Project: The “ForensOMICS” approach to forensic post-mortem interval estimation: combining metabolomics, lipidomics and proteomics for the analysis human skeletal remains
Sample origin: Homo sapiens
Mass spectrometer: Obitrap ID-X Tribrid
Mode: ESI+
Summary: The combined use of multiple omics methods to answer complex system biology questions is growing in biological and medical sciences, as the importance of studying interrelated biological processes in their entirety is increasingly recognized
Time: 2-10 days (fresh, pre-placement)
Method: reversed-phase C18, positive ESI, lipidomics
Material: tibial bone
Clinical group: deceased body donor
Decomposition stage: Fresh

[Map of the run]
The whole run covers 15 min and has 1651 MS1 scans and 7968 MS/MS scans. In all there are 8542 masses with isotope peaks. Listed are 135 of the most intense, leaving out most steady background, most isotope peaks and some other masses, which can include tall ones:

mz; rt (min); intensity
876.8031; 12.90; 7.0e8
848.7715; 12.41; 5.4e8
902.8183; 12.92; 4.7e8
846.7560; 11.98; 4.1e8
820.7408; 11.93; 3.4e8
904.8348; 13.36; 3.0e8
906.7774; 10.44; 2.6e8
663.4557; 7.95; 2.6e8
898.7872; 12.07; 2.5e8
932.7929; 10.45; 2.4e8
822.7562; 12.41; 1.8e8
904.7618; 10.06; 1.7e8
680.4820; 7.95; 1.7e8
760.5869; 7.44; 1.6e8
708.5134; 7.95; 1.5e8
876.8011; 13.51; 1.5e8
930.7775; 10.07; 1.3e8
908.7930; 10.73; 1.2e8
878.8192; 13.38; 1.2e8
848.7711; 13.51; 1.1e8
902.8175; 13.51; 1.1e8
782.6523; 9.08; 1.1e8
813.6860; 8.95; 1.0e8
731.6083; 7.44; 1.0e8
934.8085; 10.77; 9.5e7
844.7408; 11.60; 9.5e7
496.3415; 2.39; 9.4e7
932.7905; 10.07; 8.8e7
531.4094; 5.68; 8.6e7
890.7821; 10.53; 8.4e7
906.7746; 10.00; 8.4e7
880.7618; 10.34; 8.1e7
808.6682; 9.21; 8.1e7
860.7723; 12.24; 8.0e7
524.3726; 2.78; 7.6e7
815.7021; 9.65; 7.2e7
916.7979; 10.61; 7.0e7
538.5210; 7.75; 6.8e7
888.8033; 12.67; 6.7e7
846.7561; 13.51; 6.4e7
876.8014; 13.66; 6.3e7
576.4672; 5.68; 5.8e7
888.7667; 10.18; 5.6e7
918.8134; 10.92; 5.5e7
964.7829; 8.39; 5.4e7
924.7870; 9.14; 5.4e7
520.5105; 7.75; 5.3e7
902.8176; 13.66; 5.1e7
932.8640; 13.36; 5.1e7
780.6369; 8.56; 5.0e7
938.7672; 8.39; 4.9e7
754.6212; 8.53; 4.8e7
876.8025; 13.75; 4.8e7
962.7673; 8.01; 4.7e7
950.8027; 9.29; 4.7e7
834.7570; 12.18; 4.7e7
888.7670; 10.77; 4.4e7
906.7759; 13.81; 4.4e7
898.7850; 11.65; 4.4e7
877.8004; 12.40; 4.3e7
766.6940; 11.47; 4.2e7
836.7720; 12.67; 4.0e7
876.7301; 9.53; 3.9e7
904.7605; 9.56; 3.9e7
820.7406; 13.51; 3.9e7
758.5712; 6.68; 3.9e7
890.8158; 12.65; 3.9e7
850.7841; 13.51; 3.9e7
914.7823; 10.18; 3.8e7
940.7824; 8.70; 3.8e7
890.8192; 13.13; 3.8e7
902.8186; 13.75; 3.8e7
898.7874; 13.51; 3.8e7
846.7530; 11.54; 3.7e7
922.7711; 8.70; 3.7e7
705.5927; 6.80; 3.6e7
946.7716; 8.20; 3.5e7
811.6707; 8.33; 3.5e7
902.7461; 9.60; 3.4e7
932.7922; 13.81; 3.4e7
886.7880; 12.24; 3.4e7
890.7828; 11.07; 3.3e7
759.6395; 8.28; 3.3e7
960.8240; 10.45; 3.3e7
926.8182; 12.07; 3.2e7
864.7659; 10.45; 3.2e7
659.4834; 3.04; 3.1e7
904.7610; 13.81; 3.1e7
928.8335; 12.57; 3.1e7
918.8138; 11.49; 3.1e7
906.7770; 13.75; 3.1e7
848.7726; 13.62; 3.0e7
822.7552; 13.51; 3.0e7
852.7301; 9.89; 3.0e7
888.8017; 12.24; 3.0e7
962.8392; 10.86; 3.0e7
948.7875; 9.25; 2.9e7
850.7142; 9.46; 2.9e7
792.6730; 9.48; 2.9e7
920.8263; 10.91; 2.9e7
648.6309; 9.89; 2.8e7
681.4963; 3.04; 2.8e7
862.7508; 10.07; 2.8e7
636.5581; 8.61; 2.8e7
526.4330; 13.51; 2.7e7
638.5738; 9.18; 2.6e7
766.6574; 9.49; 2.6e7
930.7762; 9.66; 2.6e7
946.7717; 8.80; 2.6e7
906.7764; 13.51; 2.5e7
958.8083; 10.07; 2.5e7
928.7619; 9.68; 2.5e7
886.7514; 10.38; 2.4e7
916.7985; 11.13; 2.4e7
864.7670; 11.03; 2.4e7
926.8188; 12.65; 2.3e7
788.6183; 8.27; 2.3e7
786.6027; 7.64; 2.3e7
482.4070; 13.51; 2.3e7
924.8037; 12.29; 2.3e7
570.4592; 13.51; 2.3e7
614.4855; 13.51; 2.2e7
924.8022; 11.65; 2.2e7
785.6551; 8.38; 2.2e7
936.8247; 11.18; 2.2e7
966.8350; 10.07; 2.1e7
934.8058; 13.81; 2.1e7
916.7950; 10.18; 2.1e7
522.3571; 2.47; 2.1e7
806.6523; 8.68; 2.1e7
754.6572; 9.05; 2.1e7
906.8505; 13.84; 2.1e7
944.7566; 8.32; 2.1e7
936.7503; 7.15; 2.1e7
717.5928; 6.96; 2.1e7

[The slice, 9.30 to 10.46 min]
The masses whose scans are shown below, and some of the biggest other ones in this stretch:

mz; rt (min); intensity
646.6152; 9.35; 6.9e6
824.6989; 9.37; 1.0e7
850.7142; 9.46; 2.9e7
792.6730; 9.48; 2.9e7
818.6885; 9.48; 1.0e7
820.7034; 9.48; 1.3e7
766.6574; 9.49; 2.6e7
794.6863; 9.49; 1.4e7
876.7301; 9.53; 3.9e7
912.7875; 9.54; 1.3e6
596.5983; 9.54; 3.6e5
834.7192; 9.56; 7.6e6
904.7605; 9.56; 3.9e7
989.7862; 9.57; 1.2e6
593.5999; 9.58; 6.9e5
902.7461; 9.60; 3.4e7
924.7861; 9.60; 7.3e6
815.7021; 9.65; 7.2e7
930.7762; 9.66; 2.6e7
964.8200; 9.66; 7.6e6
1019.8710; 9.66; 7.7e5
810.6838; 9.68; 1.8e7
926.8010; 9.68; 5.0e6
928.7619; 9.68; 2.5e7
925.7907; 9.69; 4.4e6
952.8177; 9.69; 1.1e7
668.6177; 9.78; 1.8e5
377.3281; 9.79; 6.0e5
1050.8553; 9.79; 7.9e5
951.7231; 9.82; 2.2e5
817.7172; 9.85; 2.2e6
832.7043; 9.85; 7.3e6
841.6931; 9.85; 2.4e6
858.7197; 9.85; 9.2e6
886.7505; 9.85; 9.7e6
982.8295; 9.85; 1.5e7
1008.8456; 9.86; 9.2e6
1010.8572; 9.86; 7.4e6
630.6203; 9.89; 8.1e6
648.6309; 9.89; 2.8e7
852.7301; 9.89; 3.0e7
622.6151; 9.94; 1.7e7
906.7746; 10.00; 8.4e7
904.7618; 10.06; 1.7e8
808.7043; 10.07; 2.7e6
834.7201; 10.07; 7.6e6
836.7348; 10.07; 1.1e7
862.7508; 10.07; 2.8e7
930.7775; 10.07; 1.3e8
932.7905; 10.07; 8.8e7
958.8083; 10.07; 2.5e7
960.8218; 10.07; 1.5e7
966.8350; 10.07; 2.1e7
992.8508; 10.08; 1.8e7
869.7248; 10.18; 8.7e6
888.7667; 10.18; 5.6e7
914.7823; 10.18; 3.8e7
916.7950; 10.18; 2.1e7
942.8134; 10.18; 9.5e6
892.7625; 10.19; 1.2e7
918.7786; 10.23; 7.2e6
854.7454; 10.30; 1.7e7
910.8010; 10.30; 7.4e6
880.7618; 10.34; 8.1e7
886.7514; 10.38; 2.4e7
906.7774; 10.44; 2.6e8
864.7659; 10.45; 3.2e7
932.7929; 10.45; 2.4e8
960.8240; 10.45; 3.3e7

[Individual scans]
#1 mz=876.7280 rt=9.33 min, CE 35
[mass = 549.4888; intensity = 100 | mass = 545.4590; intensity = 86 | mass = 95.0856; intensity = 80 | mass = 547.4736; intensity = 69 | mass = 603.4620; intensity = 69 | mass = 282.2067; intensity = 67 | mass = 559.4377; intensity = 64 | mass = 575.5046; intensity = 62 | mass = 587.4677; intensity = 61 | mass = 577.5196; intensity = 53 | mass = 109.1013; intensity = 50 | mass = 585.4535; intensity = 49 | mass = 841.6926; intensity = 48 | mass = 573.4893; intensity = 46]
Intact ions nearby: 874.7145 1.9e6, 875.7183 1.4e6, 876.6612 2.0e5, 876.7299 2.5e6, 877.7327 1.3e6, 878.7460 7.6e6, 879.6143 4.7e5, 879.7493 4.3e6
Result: Best ion formula, uncertain: C53H98NO8+. (p = 0.80).
Assigned peaks:
95.0856 C7H11+
109.1013 C8H13+
282.2067 C16H28NO3+
545.4590 C35H61O4+
547.4736 C35H63O4+
549.4888 C35H65O4+
559.4377 C35H59O5+
573.4893 C37H65O4+
575.5046 C37H67O4+
577.5196 C37H69O4+
587.4677 C37H63O5+
603.4620 C37H63O6+
841.6926 C53H93O7+

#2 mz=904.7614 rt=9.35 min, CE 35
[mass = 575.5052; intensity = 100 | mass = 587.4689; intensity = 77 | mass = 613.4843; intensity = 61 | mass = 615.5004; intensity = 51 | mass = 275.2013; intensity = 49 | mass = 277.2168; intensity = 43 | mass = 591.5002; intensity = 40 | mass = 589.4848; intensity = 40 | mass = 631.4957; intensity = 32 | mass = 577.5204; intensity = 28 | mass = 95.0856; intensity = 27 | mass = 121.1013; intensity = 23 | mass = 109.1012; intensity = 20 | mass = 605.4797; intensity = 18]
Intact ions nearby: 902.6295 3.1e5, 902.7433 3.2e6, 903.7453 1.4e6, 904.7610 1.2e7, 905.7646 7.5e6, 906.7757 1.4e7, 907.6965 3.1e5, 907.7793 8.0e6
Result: Best ion formula, uncertain: C55H102NO8+.
Assigned peaks:
95.0856 C7H11+
109.1012 C8H13+
275.2013 C18H27O2+
277.2168 C18H29O2+
575.5052 C37H67O4+
577.5204 C37H69O4+
587.4689 C37H63O5+
589.4848 C37H65O5+
591.5002 C37H67O5+
605.4797 C37H65O6+
615.5004 C39H67O5+
631.4957 C39H67O6+

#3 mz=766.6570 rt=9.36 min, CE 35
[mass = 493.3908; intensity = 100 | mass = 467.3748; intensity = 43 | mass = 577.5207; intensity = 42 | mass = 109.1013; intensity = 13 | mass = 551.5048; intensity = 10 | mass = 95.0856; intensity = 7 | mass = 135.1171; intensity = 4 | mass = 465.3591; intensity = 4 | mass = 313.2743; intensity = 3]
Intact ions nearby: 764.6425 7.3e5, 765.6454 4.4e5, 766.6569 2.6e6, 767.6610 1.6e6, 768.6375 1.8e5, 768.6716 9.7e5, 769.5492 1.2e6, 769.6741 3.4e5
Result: Best ion formula, uncertain: C46H88NO7+.
Assigned peaks:
95.0856 C7H11+
109.1013 C8H13+
467.3748 C28H51O5+
493.3908 C30H53O5+
551.5048 C35H67O4+
577.5207 C37H69O4+

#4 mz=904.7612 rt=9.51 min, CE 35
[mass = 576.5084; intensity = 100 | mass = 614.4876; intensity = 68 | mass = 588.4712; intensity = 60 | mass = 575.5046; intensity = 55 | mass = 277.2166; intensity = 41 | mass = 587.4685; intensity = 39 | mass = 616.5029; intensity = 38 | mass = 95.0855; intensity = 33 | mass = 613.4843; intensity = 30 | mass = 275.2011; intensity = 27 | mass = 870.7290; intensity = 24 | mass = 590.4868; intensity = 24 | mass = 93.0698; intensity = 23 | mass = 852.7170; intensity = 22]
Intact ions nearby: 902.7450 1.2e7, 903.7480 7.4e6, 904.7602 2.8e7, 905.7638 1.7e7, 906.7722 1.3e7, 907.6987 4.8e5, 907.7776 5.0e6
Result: Best ion formula, uncertain: C55H102NO8+.

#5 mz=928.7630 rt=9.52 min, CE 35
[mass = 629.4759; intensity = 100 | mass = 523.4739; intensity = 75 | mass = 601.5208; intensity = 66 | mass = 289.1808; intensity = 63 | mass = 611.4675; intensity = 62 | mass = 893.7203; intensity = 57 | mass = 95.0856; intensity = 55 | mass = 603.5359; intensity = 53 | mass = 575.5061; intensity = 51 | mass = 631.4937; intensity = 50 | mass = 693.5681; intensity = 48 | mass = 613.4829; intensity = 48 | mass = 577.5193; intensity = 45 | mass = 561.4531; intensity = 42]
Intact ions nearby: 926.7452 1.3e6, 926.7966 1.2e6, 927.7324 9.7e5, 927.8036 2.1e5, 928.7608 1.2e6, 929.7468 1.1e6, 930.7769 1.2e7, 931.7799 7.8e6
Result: Composition C57H102NO8+; not identified further. (p = 0.96). Likely class: Glycerolipids. This scan alone may not settle the call.
Assigned peaks:
95.0856 C7H11+
289.1808 C18H25O3+
523.4739 C33H63O4+
561.4531 C35H61O5+
577.5193 C37H69O4+
601.5208 C39H69O4+
603.5359 C39H71O4+
611.4675 C39H63O5+
613.4829 C39H65O5+
629.4759 C39H65O6+
631.4937 C39H67O6+
693.5681 C42H77O7+
893.7203 C57H97O7+

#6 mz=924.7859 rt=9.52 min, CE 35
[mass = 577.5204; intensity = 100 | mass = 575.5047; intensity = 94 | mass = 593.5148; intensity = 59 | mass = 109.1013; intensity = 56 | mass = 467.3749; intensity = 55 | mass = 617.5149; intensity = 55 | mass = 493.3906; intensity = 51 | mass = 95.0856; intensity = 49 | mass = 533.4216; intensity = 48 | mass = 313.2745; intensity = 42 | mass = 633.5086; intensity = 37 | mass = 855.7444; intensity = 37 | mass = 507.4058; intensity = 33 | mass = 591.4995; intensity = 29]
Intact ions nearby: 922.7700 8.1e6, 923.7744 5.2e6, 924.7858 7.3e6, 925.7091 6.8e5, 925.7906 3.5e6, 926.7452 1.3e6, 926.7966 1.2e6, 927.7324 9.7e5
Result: Best ion formula, uncertain: C55H106NO9+.
Assigned peaks:
95.0856 C7H11+
109.1013 C8H13+
313.2745 C19H37O3+
467.3749 C28H51O5+
493.3906 C30H53O5+
507.4058 C31H55O5+
575.5047 C37H67O4+
577.5204 C37H69O4+
591.4995 C37H67O5+
593.5148 C37H69O5+

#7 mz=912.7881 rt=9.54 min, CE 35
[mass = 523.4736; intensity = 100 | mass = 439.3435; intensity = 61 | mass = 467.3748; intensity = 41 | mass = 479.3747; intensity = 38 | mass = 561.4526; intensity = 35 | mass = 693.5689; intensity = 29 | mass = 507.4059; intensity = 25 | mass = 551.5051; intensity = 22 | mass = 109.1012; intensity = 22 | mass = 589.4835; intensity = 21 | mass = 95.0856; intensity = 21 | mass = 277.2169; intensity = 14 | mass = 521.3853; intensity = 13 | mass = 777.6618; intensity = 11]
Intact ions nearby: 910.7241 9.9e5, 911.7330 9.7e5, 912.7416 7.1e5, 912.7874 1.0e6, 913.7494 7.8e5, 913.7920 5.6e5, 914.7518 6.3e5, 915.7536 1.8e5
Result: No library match. Formula: undetermined. Low-mass fragments fit 109.1012 C8H13+, 95.0856 C7H11+.

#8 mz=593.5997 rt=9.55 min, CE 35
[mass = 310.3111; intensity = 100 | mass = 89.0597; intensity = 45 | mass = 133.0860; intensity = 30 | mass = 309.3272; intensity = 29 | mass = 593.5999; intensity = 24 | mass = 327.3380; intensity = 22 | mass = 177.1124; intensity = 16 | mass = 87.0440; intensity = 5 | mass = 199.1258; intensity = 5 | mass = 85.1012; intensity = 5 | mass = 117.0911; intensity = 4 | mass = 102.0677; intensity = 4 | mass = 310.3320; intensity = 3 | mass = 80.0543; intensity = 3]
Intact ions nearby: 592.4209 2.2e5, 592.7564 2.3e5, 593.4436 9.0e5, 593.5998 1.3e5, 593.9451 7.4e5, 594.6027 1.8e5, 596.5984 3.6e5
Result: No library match. Formula: undetermined. Low-mass fragments fit 133.0860 C6H13O3+, 89.0597 C4H9O2+, 87.0440 C4H7O2+. Possible markers: 133.0860 (polyethylene glycol unit), 89.0597 (polyethylene glycol unit). The spectrum may be mixed.

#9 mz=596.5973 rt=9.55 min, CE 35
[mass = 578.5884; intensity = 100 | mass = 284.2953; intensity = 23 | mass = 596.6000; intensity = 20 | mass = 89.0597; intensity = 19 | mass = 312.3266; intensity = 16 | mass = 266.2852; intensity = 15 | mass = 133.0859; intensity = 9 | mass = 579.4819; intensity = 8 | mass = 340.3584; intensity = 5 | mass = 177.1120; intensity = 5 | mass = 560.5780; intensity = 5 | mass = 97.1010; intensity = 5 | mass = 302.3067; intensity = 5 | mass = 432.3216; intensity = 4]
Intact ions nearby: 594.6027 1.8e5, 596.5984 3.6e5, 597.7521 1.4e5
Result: C38H78NO3+; most likely C38H77NO3 as [M+H]+. No structure assigned. (p = 0.98).
Assigned peaks:
97.1010 C7H13+
266.2852 C18H36N+
284.2953 C18H38NO+
302.3067 C18H40NO2+
312.3266 C20H42NO+
340.3584 C22H46NO+
560.5780 C38H74NO+
578.5884 C38H76NO2+
596.6000 C38H78NO3+ precursor

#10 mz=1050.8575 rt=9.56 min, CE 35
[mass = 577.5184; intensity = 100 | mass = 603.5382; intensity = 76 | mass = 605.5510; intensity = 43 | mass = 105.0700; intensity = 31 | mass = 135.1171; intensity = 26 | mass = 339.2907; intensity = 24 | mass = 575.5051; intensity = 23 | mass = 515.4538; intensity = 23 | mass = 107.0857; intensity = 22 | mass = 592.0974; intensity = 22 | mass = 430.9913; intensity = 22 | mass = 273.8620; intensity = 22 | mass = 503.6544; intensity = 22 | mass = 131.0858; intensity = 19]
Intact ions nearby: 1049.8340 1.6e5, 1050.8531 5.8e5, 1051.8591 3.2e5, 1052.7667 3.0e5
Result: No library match. Formula: undetermined. Low-mass fragments fit 131.0858 C10H11+, 107.0857 C8H11+, 105.0700 C8H9+.

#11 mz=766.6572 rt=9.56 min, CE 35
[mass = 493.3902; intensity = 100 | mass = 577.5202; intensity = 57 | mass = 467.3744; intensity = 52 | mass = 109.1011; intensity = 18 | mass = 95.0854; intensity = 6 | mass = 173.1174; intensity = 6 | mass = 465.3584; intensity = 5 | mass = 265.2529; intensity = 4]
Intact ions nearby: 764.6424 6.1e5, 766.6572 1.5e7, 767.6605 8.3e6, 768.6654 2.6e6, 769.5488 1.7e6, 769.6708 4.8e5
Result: Best ion formula, uncertain: C46H88NO7+.
Assigned peaks:
95.0854 C7H11+
109.1011 C8H13+
173.1174 C9H17O3+
265.2529 C18H33O+
465.3584 C28H49O5+
467.3744 C28H51O5+
493.3902 C30H53O5+
577.5202 C37H69O4+

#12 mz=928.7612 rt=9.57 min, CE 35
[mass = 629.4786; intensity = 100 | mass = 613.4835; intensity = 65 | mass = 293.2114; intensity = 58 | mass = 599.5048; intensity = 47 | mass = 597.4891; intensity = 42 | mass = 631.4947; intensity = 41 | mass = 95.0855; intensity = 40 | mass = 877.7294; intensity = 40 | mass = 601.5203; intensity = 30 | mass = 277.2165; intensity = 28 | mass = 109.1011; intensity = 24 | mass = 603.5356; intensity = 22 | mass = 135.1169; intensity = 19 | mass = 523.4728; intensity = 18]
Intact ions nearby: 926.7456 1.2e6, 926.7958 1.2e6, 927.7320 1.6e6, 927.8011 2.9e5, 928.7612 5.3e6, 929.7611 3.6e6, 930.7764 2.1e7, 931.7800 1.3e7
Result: C57H102NO8+; most likely C57H98O8 as [M+NH4]+. No structure assigned. (p = 0.85). Likely class: Glycerolipids.
Assigned peaks:
95.0855 C7H11+
109.1011 C8H13+
277.2165 C18H29O2+
293.2114 C18H29O3+
523.4728 C33H63O4+
597.4891 C39H65O4+
599.5048 C39H67O4+
601.5203 C39H69O4+
603.5356 C39H71O4+
613.4835 C39H65O5+
629.4786 C39H65O6+
631.4947 C39H67O6+

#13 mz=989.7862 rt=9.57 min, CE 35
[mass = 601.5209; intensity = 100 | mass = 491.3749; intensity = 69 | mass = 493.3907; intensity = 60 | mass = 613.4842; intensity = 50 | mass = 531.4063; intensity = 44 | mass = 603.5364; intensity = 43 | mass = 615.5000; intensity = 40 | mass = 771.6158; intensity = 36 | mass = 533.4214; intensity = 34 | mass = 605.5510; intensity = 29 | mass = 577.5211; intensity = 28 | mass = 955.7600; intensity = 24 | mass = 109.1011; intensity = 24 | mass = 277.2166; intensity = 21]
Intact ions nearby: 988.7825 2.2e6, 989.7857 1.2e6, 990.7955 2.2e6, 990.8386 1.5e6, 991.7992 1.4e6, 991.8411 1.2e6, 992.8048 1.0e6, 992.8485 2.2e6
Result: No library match. Formula: undetermined. Low-mass fragments fit 109.1011 C8H13+.

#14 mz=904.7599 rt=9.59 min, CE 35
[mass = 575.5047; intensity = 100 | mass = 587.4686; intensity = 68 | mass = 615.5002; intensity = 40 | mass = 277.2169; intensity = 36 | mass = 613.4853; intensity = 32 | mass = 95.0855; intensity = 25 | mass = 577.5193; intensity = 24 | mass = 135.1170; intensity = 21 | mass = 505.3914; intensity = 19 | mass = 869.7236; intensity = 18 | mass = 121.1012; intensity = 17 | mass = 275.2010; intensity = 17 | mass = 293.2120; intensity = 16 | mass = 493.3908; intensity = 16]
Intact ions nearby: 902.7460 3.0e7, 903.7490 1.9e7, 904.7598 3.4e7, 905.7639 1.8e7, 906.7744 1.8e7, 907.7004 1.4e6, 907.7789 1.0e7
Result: Best ion formula, uncertain: C55H102NO8+.
Assigned peaks:
95.0855 C7H11+
275.2010 C18H27O2+
277.2169 C18H29O2+
293.2120 C18H29O3+
493.3908 C30H53O5+
575.5047 C37H67O4+
577.5193 C37H69O4+
587.4686 C37H63O5+
615.5002 C39H67O5+
869.7236 C55H97O7+

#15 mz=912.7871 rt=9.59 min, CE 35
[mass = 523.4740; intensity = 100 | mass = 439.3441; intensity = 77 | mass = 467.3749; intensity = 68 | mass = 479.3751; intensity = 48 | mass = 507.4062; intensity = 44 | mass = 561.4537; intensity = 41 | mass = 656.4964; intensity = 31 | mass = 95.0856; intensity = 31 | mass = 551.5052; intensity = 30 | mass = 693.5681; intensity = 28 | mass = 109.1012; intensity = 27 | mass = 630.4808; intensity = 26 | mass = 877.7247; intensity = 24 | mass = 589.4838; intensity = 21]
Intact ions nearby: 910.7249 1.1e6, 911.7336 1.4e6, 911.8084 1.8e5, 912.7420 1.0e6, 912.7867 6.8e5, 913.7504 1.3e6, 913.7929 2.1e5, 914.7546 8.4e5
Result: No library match. Formula: undetermined. Low-mass fragments fit 109.1012 C8H13+, 95.0856 C7H11+. The spectrum may be mixed.

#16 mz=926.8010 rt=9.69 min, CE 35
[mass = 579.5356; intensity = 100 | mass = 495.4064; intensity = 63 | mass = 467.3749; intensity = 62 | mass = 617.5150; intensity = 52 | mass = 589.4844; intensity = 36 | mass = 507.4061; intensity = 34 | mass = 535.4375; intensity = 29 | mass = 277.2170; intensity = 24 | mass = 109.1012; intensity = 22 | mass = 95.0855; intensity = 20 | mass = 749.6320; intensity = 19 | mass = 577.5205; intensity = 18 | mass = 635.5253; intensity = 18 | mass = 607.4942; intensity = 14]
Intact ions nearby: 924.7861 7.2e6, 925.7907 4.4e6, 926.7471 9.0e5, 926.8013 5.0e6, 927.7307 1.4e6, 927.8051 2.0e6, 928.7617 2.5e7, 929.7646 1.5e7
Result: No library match. Formula: undetermined. Low-mass fragments fit 109.1012 C8H13+, 95.0855 C7H11+.

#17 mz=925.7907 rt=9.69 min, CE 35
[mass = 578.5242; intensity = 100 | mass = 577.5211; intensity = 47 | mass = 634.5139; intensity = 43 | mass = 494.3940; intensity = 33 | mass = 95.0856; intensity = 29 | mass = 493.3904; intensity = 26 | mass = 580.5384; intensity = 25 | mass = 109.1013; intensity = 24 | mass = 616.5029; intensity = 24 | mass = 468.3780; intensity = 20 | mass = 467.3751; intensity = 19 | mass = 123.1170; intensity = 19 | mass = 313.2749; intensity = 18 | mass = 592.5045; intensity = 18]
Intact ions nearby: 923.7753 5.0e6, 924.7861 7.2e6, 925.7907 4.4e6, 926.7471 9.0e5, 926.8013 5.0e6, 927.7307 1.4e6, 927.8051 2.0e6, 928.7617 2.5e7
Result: Best ion formula, uncertain: C55H106NO9+. What was isolated is the M+1 isotope of that ion.

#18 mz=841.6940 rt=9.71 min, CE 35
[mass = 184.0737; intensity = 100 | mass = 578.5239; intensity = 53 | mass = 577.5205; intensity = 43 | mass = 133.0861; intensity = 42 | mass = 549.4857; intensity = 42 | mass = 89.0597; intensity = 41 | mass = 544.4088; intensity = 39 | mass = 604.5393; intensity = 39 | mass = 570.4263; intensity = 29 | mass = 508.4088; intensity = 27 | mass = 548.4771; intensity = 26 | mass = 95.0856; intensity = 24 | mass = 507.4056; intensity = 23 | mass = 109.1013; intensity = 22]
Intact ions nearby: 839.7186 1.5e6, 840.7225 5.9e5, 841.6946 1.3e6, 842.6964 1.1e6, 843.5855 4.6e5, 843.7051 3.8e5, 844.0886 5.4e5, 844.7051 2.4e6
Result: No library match. Formula: undetermined. Low-mass fragments fit 133.0861 C6H13O3+, 109.1013 C8H13+, 95.0856 C7H11+, 89.0597 C4H9O2+. Possible markers: 133.0861 (polyethylene glycol unit), 89.0597 (polyethylene glycol unit).

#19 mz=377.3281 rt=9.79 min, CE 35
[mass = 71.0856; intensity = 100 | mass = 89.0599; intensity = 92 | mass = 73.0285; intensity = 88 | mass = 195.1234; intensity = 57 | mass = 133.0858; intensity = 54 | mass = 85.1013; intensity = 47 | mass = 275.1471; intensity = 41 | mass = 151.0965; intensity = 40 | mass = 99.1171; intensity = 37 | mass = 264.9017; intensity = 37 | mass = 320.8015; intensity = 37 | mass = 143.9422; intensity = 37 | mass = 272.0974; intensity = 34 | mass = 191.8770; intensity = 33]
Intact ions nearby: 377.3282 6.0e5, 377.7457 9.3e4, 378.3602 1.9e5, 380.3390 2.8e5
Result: Best ion formula, uncertain: C21H45O5+. (p = 0.56).
Assigned peaks:
71.0856 C5H11+
73.0285 C3H5O2+
85.1013 C6H13+
99.1171 C7H15+
151.0965 C6H15O4+
195.1234 C8H19O5+
Possible structures for C21H44O5 [M+H]+ (probability):
2-[2-[2-(2-tridecoxyethoxy)ethoxy]ethoxy]ethanol, CCCCCCCCCCCCCOCCOCCOCCOCCO (0.29)
something else (0.71)

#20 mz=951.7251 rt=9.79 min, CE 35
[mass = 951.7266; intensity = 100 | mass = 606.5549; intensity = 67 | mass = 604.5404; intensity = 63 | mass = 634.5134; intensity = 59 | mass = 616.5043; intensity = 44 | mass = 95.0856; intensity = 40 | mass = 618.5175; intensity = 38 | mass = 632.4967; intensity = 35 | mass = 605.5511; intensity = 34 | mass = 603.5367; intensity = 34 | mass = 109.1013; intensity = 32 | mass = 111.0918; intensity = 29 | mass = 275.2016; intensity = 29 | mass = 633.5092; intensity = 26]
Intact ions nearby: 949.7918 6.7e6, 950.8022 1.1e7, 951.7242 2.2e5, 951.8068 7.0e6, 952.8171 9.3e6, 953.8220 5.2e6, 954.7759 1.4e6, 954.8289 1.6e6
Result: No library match. Formula: undetermined. Low-mass fragments fit 111.0918 C6H11N2+, 109.1013 C8H13+, 95.0856 C7H11+. The spectrum may be mixed.

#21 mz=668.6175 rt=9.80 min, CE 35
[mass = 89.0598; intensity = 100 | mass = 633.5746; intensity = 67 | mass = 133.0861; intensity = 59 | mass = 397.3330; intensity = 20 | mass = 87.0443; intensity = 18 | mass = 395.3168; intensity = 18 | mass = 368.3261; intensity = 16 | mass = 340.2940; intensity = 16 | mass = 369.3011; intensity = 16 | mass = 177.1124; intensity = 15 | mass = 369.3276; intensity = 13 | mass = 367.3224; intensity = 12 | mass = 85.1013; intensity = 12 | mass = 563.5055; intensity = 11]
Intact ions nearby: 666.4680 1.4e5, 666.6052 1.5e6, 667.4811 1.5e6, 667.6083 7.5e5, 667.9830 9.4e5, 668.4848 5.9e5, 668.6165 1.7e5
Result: Best ion formula, uncertain: C41H82NO5+. The spectrum may be mixed.
Assigned peaks:
85.1013 C6H13+
87.0443 C4H7O2+
367.3224 C23H43O3+
369.3011 C22H41O4+
397.3330 C24H45O4+

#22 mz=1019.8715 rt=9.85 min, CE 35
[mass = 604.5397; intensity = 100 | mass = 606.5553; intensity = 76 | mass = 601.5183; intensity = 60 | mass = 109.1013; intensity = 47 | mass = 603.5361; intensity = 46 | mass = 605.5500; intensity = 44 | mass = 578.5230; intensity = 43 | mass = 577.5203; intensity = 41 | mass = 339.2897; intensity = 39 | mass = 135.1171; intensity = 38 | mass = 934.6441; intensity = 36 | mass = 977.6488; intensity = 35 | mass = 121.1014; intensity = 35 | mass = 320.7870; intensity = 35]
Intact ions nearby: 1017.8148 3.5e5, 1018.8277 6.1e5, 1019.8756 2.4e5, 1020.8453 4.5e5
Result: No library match. Formula: undetermined. Low-mass fragments fit 109.1013 C8H13+.

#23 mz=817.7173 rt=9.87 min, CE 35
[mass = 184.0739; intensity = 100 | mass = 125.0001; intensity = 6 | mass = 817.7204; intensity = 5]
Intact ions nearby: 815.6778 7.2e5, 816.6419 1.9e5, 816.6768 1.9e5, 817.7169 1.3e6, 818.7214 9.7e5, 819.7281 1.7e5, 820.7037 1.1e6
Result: C47H98N2O6P+; most likely C47H97N2O6P as [M+H]+. No structure assigned. (p = 0.91). Likely class: Sphingolipids.
Assigned peaks:
125.0001 C2H6O4P+
184.0739 C5H15NO4P+
817.7204 C47H98N2O6P+ precursor

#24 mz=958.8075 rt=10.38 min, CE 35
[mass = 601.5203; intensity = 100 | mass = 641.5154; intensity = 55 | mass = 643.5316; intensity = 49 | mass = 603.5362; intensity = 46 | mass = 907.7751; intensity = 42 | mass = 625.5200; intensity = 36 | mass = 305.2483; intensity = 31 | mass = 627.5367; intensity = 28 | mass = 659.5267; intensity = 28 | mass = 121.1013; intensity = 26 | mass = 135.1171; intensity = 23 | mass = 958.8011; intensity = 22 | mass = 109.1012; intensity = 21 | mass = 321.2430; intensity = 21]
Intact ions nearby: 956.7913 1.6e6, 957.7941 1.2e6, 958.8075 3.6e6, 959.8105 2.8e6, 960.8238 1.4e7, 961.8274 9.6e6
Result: Best ion formula, uncertain: C59H108NO8+.
Assigned peaks:
109.1012 C8H13+
305.2483 C20H33O2+
321.2430 C20H33O3+
601.5203 C39H69O4+
603.5362 C39H71O4+
625.5200 C41H69O4+
627.5367 C41H71O4+
641.5154 C41H69O5+
643.5316 C41H71O5+
659.5267 C41H71O6+
958.8011 C59H108NO8+ precursor

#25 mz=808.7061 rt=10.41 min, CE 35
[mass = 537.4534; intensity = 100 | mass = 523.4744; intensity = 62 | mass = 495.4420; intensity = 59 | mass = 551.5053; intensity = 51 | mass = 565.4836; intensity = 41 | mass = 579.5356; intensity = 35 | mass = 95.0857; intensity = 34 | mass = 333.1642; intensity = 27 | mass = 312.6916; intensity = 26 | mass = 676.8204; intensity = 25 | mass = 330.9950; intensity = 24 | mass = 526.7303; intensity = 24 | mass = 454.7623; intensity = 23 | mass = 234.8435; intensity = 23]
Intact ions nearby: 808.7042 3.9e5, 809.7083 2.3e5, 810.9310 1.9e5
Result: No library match. Formula: undetermined. Low-mass fragments fit 95.0857 C7H11+.

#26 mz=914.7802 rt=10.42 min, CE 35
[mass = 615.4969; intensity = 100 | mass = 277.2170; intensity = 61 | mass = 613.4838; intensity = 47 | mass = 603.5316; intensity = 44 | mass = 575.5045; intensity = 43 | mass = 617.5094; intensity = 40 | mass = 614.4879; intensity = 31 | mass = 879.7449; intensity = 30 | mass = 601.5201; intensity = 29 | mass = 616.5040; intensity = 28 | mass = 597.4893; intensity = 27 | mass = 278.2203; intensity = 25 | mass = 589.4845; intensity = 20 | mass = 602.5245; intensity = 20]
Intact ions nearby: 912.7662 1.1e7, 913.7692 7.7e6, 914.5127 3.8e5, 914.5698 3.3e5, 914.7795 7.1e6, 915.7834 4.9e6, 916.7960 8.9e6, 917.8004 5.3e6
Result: Best ion formula, uncertain: C57H104NO7+.
Assigned peaks:
277.2170 C18H29O2+
575.5045 C37H67O4+
589.4845 C37H65O5+
597.4893 C39H65O4+
601.5201 C39H69O4+
613.4838 C39H65O5+
615.4969 C39H67O5+
616.5040 C39H68O5+•
879.7449 C57H99O6+

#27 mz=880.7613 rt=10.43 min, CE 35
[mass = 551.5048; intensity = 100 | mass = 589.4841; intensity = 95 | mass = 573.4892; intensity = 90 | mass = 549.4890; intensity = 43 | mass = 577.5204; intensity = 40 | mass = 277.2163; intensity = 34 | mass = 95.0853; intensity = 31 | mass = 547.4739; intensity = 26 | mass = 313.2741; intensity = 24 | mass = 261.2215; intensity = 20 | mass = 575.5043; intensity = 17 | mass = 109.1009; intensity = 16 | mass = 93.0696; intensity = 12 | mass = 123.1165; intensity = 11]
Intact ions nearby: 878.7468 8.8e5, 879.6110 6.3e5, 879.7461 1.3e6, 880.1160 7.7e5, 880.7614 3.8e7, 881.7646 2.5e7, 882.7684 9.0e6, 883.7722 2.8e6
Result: Best ion formula, uncertain: C53H102NO8+.
Assigned peaks:
93.0696 C7H9+
95.0853 C7H11+
109.1009 C8H13+
123.1165 C9H15+
261.2215 C18H29O+
277.2163 C18H29O2+
313.2741 C19H37O3+
547.4739 C35H63O4+
549.4890 C35H65O4+
551.5048 C35H67O4+
575.5043 C37H67O4+
577.5204 C37H69O4+

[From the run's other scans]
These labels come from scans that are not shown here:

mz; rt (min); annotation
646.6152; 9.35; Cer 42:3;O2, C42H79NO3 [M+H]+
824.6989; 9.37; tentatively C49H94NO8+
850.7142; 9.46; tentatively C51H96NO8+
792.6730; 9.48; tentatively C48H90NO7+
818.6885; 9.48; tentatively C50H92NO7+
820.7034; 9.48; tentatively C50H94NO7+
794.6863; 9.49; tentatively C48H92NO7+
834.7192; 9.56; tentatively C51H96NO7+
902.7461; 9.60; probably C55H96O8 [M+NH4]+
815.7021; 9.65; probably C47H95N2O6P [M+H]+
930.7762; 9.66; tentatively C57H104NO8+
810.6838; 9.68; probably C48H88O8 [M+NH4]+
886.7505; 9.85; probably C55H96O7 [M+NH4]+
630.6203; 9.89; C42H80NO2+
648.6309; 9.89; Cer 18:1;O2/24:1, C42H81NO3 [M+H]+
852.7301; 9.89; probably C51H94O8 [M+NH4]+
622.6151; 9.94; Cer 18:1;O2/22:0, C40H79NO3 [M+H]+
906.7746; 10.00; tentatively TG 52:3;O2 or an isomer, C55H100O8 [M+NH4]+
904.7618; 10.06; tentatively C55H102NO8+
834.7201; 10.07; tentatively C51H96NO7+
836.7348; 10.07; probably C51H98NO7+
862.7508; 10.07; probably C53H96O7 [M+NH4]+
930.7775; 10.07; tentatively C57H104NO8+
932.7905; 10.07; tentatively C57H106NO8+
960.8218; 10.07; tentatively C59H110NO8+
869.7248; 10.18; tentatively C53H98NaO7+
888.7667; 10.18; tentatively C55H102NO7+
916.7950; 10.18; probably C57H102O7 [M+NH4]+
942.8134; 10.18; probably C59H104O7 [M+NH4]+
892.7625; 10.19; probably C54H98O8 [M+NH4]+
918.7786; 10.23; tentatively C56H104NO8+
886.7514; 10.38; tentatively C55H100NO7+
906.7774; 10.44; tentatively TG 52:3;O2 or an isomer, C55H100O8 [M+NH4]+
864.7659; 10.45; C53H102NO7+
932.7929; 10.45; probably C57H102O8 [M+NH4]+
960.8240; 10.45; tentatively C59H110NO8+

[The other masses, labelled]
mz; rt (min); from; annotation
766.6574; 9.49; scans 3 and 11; tentatively C46H88NO7+
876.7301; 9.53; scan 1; tentatively C53H98NO8+
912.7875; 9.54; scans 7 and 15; no label
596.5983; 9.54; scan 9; probably C38H77NO3 [M+H]+
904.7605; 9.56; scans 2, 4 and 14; tentatively C55H102NO8+
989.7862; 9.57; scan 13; no label
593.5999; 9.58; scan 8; no label
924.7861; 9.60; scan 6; tentatively C55H106NO9+
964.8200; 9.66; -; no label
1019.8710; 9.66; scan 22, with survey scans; probably an isotope peak of 1018.8681
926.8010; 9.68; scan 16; no label
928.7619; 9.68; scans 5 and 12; probably C57H98O8 [M+NH4]+
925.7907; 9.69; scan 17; perhaps an isotope peak of C55H106NO9+
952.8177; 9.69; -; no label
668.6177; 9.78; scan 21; tentatively C41H82NO5+ (the spectrum may be mixed)
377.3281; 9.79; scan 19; tentatively C21H45O5+
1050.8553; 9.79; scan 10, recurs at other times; no label (perhaps background, or a peak's tail)
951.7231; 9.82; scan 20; no label
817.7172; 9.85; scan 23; probably C47H97N2O6P [M+H]+
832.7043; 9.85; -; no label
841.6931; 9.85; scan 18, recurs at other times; no label (perhaps background, or a peak's tail)
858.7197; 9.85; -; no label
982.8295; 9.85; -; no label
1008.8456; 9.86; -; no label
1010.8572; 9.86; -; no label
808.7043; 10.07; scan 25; no label
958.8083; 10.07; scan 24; tentatively C59H108NO8+
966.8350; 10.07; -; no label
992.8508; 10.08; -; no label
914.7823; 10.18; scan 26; tentatively C57H104NO7+
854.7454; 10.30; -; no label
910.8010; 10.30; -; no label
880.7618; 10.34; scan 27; tentatively C53H102NO8+